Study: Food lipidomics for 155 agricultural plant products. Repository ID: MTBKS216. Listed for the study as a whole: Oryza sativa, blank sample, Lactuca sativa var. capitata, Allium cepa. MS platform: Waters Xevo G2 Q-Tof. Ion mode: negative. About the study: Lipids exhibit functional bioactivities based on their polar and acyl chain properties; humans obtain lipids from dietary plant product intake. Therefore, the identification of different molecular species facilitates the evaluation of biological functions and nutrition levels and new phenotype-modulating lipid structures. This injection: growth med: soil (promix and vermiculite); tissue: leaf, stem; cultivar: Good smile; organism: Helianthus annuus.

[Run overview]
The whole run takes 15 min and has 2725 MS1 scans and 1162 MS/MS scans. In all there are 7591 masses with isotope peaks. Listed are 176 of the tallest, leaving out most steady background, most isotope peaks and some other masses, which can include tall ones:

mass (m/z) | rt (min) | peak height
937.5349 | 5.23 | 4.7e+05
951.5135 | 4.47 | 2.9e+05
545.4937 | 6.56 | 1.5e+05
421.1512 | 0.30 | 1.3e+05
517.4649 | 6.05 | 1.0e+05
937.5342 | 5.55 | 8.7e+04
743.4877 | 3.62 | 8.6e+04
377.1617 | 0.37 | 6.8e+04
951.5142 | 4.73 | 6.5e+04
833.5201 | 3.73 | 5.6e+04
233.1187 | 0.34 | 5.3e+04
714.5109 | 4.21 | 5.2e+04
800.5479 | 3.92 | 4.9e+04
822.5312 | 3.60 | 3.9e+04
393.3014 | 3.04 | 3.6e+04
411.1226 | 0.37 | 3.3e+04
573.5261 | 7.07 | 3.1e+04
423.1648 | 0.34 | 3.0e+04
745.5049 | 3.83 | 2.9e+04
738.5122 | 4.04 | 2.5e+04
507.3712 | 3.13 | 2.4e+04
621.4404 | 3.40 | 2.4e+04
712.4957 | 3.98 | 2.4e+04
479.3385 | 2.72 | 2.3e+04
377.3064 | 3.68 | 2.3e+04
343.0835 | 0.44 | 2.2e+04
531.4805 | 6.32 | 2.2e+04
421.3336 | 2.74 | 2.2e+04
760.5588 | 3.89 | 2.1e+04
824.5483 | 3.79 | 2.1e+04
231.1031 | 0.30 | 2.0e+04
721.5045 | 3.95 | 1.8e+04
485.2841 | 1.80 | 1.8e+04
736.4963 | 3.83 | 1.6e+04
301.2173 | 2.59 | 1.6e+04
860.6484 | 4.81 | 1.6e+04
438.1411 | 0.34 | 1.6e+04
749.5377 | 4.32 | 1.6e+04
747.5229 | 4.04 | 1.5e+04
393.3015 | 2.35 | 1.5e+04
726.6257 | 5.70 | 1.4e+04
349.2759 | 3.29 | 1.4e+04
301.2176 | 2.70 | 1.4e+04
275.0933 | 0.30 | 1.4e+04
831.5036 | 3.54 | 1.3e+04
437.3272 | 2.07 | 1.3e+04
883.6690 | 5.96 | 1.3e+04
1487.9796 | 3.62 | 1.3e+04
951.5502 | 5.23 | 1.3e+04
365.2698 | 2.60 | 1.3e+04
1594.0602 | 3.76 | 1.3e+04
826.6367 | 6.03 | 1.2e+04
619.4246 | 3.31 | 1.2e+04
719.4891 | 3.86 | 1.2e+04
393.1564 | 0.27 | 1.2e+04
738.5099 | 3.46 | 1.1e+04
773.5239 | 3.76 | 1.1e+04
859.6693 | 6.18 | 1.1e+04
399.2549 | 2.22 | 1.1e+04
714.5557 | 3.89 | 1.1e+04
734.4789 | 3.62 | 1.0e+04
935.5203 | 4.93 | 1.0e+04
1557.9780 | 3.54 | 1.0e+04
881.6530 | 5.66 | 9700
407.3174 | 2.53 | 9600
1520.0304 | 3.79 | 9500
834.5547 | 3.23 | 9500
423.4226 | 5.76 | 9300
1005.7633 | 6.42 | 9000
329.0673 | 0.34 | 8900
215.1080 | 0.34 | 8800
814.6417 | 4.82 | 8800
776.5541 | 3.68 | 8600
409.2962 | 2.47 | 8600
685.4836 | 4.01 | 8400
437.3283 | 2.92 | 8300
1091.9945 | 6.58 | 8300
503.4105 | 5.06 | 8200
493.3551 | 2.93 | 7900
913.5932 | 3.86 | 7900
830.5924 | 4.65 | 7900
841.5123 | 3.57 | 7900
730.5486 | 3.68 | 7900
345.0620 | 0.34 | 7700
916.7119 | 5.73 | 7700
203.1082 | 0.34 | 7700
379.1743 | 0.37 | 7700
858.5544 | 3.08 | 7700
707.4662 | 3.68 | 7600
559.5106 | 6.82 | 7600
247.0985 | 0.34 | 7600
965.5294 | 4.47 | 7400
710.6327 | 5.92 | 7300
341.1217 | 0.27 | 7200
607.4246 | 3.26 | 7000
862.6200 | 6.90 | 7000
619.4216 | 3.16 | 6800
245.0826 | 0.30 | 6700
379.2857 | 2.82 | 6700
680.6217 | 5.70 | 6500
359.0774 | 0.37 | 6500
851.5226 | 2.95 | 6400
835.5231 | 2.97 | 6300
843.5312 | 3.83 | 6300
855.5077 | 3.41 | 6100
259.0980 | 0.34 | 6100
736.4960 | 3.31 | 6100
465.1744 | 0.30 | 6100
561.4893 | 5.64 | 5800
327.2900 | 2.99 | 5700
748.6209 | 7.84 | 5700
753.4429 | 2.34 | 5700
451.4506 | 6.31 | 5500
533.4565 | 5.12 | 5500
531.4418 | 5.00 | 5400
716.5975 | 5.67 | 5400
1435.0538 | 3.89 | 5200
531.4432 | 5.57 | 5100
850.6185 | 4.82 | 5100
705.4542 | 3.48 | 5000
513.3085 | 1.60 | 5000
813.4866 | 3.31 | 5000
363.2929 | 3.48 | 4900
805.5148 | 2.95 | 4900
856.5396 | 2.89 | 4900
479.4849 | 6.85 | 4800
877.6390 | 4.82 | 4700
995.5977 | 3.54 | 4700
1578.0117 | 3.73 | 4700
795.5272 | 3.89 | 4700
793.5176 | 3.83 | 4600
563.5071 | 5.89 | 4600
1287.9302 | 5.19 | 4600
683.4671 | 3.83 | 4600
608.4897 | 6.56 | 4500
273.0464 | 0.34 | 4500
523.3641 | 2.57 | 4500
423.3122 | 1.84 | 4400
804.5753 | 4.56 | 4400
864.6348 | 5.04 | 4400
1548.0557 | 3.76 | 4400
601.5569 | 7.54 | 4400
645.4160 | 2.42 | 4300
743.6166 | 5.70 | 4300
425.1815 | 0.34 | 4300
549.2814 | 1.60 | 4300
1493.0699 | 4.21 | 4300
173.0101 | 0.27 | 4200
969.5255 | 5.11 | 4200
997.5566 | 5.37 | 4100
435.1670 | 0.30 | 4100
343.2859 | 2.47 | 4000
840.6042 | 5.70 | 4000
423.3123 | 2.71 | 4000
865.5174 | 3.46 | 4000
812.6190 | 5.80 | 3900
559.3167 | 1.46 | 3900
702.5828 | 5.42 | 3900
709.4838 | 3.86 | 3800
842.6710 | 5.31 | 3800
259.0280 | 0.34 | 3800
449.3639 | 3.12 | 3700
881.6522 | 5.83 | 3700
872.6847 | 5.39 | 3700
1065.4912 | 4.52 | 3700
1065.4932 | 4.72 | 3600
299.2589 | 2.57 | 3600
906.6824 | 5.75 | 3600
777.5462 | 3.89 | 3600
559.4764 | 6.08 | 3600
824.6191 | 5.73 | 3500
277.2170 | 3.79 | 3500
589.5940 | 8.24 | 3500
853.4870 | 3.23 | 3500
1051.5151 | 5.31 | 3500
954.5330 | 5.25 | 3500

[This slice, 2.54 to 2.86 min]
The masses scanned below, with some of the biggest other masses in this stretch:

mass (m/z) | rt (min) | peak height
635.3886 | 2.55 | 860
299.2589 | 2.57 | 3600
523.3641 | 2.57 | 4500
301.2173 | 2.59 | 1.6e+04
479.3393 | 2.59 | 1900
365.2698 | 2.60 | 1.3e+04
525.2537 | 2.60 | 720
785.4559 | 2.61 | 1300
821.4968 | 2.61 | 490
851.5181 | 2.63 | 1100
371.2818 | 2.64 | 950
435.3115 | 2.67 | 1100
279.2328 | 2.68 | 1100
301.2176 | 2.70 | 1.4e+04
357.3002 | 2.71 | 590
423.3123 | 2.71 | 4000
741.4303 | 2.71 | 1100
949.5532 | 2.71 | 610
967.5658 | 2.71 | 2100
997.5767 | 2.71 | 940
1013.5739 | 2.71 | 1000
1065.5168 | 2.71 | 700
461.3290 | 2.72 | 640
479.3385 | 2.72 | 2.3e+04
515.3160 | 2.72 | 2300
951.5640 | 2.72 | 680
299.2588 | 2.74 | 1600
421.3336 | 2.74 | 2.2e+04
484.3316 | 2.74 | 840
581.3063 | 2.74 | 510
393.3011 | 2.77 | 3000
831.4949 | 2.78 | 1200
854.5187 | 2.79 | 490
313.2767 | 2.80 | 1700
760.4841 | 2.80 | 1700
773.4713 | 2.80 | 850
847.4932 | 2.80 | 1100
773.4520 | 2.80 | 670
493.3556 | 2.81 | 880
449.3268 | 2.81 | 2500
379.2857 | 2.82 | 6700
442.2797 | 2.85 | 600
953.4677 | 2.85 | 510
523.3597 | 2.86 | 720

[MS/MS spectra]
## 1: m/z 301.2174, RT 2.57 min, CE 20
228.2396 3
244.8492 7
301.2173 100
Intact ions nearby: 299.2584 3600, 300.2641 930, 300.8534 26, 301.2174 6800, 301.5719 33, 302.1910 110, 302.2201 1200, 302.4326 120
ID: Best ion formula, uncertain: C18H30NaO2-. This ion alone may not settle the call.

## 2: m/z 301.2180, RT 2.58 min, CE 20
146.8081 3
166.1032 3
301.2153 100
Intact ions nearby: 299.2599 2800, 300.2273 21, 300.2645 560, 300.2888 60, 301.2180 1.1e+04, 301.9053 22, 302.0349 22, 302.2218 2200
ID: Best ion formula, uncertain: C18H30NaO2-. This ion alone may not settle the call.

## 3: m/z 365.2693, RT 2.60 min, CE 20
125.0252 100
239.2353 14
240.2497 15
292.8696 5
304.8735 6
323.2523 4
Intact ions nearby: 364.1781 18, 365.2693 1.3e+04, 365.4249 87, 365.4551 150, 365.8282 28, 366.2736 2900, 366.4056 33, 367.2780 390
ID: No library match. Candidate ion formulas, none certain: C22H37O4- 0.30. Low-mass fragments fit 125.0252 C6H5O3-.

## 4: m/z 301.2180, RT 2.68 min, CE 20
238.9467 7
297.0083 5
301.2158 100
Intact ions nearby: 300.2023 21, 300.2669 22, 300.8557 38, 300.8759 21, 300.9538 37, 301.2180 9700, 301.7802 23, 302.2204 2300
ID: Best ion formula, uncertain: C18H30NaO2-. This ion alone may not settle the call.

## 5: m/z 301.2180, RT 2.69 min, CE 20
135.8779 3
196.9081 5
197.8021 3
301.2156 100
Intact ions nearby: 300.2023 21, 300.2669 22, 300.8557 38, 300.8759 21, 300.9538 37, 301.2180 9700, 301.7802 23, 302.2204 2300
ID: Best ion formula, uncertain: C20H29O2-.

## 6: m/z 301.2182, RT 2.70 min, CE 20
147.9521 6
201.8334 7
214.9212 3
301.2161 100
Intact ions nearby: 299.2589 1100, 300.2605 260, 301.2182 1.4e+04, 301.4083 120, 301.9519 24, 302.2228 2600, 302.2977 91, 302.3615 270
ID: Best ion formula, uncertain: C20H29O2-.

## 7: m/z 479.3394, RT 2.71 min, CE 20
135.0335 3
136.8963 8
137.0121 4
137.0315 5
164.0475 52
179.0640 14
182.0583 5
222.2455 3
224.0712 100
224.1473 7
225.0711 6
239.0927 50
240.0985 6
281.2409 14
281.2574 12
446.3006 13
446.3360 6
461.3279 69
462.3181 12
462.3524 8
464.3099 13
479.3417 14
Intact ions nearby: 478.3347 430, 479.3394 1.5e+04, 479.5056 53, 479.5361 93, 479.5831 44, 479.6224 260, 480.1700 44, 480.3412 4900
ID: Likely formula C28H48O6 ([M-H]-, ion C28H47O6-). A better scan would help confirm this.
Chance of each structure for C28H48O6 [M-H]-:
  CCCCCCCCCCCCCCCC(O)CC(=O)OCCCc1cc(O)c(O)c(OC)c1 (36%)
  CCCCCCC(C)CCCCCCCC(O)CC(=O)OCCCc1cc(O)c(O)c(OC)c1 (in silico) (4%)
  something else (60%)
Fragment ions:
  239.0927 = C12H15O5-
  461.3279 = C28H45O5- (loss of H2O)
  479.3417 = C28H47O6- precursor

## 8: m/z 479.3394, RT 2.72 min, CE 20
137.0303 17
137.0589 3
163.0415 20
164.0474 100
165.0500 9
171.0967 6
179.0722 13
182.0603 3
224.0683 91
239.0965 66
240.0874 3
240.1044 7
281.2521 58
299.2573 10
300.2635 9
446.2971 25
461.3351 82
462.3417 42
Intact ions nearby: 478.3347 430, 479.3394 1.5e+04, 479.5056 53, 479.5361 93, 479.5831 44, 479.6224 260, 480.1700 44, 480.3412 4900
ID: Best ion formula, uncertain: C28H47O6-. A better scan would help confirm this.

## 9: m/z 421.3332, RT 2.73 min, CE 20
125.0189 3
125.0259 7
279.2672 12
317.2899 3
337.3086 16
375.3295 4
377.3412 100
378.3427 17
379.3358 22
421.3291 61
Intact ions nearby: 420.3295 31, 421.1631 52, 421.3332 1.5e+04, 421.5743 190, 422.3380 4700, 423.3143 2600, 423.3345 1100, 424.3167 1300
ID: Best ion formula, uncertain: C26H45O4-.
Fragment ions:
  279.2672 = C19H35O-
  337.3086 = C22H41O2- (loss of C4H4O2)
  375.3295 = C25H43O2- (loss of CH2O2)
  377.3412 = C25H45O2- (loss of CO2)
  421.3291 = C26H45O4- precursor

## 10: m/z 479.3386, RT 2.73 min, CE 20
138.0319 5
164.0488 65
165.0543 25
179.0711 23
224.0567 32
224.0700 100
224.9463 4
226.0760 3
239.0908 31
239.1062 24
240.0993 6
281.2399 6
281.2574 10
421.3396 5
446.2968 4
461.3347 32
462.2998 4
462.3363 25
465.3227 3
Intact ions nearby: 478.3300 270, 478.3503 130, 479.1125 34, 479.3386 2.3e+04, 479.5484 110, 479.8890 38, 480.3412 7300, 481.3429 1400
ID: Likely formula C28H48O6 ([M-H]-, ion C28H47O6-). Likely class: Fatty Acyls.
Chance of each structure for C28H48O6 [M-H]-:
  CCCCCCCCCCCCCCCC(O)CC(=O)OCCCc1cc(O)c(O)c(OC)c1 (45%)
  CCCCCCC(C)CCCCCCCC(O)CC(=O)OCCCc1cc(O)c(O)c(OC)c1 (in silico) (5%)
  something else (50%)
Fragment ions:
  179.0711 = C10H11O3-
  239.0908 = C12H15O5-
  239.1062 = C16H15O2-

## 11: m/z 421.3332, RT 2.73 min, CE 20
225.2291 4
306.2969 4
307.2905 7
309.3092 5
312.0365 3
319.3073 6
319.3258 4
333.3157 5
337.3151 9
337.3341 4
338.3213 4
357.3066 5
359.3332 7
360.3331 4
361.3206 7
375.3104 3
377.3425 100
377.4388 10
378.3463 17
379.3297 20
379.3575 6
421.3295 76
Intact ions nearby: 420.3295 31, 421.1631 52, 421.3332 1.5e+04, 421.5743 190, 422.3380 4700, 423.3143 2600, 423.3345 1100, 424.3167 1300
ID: Best ion formula, uncertain: C26H45O4-. A better scan would help confirm this.
Fragment ions:
  333.3157 = C23H41O- (loss of C3H4O3)
  359.3332 = C25H43O- (loss of CH2O3)
  377.3425 = C25H45O2- (loss of CO2)
  421.3295 = C26H45O4- precursor

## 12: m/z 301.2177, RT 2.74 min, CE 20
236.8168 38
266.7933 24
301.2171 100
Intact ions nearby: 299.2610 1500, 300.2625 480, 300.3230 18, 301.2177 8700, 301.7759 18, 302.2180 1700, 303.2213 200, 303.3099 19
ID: Best ion formula, uncertain: C18H30NaO2-. This ion alone may not settle the call.

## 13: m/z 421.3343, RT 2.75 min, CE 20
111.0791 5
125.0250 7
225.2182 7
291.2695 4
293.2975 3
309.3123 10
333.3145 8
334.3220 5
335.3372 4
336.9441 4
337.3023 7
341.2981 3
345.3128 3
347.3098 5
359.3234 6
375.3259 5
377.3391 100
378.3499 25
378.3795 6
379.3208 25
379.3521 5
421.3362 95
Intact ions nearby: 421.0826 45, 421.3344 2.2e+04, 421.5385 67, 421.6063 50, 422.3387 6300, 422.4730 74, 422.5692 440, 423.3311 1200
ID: Best ion formula, uncertain: C26H45O4-.
Fragment ions:
  125.0250 = C6H5O3-
  333.3145 = C23H41O- (loss of C3H4O3)
  375.3259 = C25H43O2- (loss of CH2O2)
  377.3391 = C25H45O2- (loss of CO2)
  379.3208 = C24H43O3- (loss of C2H2O)
  421.3362 = C26H45O4- precursor

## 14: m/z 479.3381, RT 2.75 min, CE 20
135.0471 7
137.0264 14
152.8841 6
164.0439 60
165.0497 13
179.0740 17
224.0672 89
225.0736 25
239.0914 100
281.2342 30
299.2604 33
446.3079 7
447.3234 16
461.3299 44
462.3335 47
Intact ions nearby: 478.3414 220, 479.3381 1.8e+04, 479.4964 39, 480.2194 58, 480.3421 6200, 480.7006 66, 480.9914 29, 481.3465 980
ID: Likely formula C28H48O6 ([M-H]-, ion C28H47O6-). A better scan would help confirm this.
Chance of each structure for C28H48O6 [M-H]-:
  CCCCCCCCCCCCCCCC(O)CC(=O)OCCCc1cc(O)c(O)c(OC)c1 (36%)
  CCCCCCC(C)CCCCCCCC(O)CC(=O)OCCCc1cc(O)c(O)c(OC)c1 (in silico) (4%)
  something else (60%)
Fragment ions:
  239.0914 = C12H15O5-
  299.2604 = C18H35O3-
  461.3299 = C28H45O5- (loss of H2O)

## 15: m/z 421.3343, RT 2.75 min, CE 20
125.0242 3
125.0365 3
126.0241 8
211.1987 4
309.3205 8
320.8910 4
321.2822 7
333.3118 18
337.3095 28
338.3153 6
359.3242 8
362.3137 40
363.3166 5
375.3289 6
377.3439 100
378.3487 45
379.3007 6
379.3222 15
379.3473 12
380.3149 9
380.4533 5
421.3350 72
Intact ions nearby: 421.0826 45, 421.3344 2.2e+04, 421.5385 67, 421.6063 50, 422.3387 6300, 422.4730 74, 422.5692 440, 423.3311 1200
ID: Best ion formula, uncertain: C26H45O4-.
Fragment ions:
  321.2822 = C21H37O2-
  337.3095 = C22H41O2- (loss of C4H4O2)
  375.3289 = C25H43O2- (loss of CH2O2)
  377.3439 = C25H45O2- (loss of CO2)
  379.3222 = C24H43O3- (loss of C2H2O)
  421.3350 = C26H45O4- precursor

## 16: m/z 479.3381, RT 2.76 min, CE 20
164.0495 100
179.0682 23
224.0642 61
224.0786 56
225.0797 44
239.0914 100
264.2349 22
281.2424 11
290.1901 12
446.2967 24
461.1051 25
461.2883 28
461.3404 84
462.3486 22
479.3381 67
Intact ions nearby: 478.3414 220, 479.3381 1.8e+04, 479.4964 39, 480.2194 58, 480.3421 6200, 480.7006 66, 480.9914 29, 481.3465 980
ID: The ion is C28H47O6-. A better scan would help confirm this.

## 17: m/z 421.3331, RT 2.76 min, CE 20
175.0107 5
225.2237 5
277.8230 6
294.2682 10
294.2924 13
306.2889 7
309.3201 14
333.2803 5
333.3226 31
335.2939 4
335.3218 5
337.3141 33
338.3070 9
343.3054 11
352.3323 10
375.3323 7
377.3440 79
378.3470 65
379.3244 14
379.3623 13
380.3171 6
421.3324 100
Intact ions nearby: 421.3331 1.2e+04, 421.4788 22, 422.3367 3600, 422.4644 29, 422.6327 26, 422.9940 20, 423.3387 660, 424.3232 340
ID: Best ion formula, uncertain: C26H45O4-. A better scan would help confirm this.

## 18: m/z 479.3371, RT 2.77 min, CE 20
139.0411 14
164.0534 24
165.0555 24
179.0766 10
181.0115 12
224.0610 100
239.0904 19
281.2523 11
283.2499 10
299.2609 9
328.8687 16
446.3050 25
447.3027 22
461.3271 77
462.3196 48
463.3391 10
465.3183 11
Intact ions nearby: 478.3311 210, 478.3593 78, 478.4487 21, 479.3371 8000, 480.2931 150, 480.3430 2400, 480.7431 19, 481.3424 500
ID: The ion is C28H47O6-. A better scan would help confirm this.

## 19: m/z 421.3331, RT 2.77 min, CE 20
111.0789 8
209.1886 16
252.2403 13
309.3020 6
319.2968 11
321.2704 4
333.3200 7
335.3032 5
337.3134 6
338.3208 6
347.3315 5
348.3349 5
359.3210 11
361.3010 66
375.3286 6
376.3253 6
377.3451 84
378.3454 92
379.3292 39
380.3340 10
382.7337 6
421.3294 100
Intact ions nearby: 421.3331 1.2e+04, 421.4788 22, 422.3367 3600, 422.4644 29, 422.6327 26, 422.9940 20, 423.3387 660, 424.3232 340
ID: Best ion formula, uncertain: C26H45O4-. A better scan would help confirm this. Much of the strong signal is not assigned to this ion.

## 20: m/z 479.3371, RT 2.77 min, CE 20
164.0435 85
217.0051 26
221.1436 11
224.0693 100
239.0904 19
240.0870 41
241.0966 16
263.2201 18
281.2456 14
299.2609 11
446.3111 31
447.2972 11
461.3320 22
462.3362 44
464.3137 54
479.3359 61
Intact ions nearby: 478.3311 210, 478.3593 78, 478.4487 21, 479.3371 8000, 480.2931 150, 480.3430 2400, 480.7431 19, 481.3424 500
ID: The ion is C28H47O6-. A better scan would help confirm this.

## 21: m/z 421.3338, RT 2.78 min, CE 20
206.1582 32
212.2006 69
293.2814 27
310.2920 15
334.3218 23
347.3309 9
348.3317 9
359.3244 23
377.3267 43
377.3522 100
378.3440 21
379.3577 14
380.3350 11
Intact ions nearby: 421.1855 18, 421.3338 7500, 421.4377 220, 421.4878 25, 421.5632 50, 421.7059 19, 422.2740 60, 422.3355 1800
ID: Best ion formula, uncertain: C26H45O4-. A better scan would help confirm this. Much of the strong signal is not assigned to this ion.

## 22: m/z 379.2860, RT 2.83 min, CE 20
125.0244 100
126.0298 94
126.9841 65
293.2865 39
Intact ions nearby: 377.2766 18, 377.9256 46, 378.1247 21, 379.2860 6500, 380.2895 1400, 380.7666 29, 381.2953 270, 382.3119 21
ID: Best ion formula, uncertain: C23H39O4-.

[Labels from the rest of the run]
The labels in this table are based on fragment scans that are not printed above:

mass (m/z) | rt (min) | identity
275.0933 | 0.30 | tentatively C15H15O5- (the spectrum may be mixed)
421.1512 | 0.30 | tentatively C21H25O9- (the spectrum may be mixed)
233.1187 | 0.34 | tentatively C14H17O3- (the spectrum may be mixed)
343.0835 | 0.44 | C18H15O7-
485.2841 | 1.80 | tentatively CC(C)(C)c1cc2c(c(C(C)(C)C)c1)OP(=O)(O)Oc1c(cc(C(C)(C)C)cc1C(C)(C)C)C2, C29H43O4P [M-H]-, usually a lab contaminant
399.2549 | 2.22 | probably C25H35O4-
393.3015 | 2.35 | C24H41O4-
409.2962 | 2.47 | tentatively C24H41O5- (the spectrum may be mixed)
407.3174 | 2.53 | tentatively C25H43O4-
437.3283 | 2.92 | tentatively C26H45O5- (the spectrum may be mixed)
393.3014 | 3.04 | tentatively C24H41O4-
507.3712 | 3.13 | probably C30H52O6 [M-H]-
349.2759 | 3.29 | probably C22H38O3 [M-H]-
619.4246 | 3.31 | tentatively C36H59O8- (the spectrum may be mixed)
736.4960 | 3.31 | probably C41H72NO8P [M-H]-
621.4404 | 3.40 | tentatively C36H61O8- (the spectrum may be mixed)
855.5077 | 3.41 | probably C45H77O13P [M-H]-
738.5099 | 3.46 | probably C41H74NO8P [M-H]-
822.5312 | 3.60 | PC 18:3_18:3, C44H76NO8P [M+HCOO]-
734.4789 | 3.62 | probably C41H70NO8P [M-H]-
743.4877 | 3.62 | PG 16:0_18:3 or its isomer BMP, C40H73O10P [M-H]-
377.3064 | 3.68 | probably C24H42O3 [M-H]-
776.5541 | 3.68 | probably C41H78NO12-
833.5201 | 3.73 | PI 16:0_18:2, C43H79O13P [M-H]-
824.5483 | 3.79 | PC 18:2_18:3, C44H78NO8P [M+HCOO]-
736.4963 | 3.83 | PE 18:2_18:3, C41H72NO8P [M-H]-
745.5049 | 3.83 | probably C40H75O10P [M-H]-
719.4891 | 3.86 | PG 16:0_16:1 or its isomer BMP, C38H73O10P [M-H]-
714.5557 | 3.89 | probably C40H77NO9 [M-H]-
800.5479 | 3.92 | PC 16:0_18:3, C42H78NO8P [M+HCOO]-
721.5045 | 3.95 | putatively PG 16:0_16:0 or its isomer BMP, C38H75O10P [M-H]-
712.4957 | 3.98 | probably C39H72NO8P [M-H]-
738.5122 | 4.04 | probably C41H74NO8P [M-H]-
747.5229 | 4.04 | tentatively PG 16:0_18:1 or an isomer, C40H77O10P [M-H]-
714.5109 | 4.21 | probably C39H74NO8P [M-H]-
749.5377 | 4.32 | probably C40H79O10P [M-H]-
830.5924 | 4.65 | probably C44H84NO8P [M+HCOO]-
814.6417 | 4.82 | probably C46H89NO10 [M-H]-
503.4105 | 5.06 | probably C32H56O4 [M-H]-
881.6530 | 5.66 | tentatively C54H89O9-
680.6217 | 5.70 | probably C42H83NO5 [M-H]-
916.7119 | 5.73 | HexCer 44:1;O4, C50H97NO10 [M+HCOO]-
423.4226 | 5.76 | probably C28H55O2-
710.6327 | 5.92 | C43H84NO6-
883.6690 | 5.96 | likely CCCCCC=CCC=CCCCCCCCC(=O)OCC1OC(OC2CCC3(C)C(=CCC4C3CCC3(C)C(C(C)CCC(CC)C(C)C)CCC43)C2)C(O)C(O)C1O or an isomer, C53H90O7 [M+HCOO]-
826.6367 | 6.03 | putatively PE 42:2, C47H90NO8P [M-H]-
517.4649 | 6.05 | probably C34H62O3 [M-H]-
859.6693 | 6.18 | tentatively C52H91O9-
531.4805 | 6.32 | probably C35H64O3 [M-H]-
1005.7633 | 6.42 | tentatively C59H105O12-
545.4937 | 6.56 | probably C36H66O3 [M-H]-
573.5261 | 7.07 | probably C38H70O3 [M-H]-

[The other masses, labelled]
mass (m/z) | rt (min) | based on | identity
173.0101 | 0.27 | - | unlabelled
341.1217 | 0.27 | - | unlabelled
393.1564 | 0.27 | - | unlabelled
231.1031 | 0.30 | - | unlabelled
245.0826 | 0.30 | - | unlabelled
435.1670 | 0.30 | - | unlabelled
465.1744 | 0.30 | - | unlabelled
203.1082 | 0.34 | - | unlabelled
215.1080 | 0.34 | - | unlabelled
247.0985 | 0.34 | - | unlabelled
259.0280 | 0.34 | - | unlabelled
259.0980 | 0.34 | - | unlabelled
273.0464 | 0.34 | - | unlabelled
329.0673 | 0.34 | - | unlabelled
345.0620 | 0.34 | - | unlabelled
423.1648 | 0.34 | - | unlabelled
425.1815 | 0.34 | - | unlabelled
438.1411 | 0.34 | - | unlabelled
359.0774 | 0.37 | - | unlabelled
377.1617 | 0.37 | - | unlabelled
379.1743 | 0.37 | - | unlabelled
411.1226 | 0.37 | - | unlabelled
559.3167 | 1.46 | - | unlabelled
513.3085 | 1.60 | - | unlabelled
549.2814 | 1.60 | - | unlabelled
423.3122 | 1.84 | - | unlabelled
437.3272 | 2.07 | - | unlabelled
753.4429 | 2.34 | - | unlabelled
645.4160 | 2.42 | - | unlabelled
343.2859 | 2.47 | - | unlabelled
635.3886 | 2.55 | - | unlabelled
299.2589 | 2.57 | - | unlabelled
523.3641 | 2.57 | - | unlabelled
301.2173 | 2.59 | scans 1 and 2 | tentatively C18H30NaO2-
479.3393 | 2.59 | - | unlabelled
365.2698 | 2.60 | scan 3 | unlabelled
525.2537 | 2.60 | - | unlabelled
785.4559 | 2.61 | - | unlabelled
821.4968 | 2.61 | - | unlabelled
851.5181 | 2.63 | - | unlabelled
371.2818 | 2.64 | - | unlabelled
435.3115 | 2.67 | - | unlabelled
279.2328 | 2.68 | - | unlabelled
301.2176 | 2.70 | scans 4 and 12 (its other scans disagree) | tentatively C18H30NaO2-
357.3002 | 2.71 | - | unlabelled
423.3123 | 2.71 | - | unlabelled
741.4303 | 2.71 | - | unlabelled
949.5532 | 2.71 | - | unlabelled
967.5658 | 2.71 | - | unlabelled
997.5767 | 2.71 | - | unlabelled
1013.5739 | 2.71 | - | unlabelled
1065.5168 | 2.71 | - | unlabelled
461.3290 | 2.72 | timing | probably [M-H-H2O]- of the molecule that gives 479.3385 (C28H48O6)
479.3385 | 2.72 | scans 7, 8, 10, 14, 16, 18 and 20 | probably C28H48O6 [M-H]-
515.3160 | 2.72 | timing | probably [M+Cl]- of the molecule that gives 479.3385 (C28H48O6)
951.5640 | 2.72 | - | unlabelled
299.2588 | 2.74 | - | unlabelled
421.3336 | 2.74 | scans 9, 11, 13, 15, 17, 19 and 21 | tentatively C26H45O4-
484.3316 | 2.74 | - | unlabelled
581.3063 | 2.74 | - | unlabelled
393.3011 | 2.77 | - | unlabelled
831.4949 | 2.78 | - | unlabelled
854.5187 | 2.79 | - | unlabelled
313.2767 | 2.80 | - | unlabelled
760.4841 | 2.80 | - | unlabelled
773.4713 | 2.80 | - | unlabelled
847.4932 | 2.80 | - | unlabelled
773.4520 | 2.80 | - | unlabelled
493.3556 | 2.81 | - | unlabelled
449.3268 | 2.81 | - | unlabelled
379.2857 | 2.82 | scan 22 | tentatively C23H39O4-
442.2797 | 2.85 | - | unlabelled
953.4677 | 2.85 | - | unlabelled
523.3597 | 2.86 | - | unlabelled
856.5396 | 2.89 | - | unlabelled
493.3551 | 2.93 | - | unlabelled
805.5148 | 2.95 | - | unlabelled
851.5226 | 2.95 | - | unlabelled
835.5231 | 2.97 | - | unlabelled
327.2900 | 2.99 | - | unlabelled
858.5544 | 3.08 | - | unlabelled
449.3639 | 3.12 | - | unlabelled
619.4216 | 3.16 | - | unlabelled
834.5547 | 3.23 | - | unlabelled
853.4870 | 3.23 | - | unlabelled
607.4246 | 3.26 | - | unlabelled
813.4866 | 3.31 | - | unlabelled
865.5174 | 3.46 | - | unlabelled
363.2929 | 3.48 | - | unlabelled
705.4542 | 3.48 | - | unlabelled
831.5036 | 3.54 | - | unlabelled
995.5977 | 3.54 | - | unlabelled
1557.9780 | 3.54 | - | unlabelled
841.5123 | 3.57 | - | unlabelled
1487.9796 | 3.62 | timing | probably [2M-H]- of the molecule that gives 743.4877 (PG 16:0_18:3 or its isomer BMP)
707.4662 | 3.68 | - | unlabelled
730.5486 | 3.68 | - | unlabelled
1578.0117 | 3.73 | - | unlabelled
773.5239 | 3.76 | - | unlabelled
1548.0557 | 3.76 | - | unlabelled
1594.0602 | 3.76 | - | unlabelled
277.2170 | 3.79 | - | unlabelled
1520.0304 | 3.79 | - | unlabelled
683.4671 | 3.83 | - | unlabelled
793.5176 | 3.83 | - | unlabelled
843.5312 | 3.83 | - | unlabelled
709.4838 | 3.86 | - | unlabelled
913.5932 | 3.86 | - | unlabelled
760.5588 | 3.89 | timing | probably [M+HCOO]- of the molecule that gives 714.5557 (C40H77NO9)
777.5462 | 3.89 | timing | probably [M+NO3]- of the molecule that gives 714.5557 (C40H77NO9)
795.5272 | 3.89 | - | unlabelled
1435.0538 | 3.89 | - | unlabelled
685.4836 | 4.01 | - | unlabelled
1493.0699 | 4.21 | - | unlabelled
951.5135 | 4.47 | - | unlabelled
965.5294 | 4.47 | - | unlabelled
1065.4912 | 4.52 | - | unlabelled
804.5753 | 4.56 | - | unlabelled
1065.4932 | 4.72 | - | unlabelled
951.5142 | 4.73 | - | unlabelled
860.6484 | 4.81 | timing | probably [M+HCOO]- of the molecule that gives 814.6417 (C46H89NO10)
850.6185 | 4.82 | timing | probably [M+Cl]- of the molecule that gives 814.6417 (C46H89NO10)
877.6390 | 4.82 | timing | probably [M+NO3]- of the molecule that gives 814.6417 (C46H89NO10)
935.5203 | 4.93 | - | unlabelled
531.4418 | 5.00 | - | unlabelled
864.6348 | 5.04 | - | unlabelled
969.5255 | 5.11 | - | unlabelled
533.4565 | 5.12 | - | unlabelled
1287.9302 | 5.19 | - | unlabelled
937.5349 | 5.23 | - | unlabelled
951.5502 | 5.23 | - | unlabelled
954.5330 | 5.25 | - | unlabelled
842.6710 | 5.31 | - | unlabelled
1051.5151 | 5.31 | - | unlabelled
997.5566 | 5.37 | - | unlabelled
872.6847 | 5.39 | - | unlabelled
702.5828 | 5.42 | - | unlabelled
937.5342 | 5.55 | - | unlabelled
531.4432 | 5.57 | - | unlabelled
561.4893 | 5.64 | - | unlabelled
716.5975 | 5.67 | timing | probably [M+Cl]- of the molecule that gives 680.6217 (C42H83NO5)
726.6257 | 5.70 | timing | probably [M+HCOO]- of the molecule that gives 680.6217 (C42H83NO5)
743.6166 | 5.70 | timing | probably [M+NO3]- of the molecule that gives 680.6217 (C42H83NO5)
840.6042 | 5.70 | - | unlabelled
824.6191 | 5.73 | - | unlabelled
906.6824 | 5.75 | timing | probably [M+Cl]- of the molecule that gives 916.7119 (HexCer 44:1;O4)
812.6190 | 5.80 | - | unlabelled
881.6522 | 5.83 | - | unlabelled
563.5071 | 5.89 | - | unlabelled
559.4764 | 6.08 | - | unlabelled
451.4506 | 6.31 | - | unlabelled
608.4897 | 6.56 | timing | probably [M+NO3]- of the molecule that gives 545.4937 (C36H66O3)
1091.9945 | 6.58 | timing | probably [2M-H]- of the molecule that gives 545.4937 (C36H66O3)
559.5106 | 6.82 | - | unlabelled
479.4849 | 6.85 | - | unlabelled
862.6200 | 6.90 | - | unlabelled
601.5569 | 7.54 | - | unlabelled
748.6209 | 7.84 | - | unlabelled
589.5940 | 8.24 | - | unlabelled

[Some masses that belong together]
- At 2.72 min, 3 masses probably come from one molecule, C28H48O6: 479.3385 [M-H]-, 515.3160 [M+Cl]- and 461.3290 [M-H-H2O]-.
- At 3.62 min, 2 masses probably come from one molecule, PG 16:0_18:3 or its isomer BMP (C40H73O10P): 743.4877 [M-H]- and 1487.9796 [2M-H]-.
- At 3.89 min, 3 masses probably come from one molecule, C40H77NO9: 714.5557 [M-H]-, 760.5588 [M+HCOO]- and 777.5462 [M+NO3]-.
- At 4.82 min, 4 masses probably come from one molecule, C46H89NO10: 814.6417 [M-H]-, 860.6484 [M+HCOO]-, 850.6185 [M+Cl]- and 877.6390 [M+NO3]-.
- At 5.70 min, 4 masses probably come from one molecule, C42H83NO5: 680.6217 [M-H]-, 726.6257 [M+HCOO]-, 716.5975 [M+Cl]- and 743.6166 [M+NO3]-.
- At 5.73 min, 2 masses probably come from one molecule, HexCer 44:1;O4 (C50H97NO10): 916.7119 [M+HCOO]- and 906.6824 [M+Cl]-.
- At 6.56 min, 3 masses probably come from one molecule, C36H66O3: 545.4937 [M-H]-, 608.4897 [M+NO3]- and 1091.9945 [2M-H]-.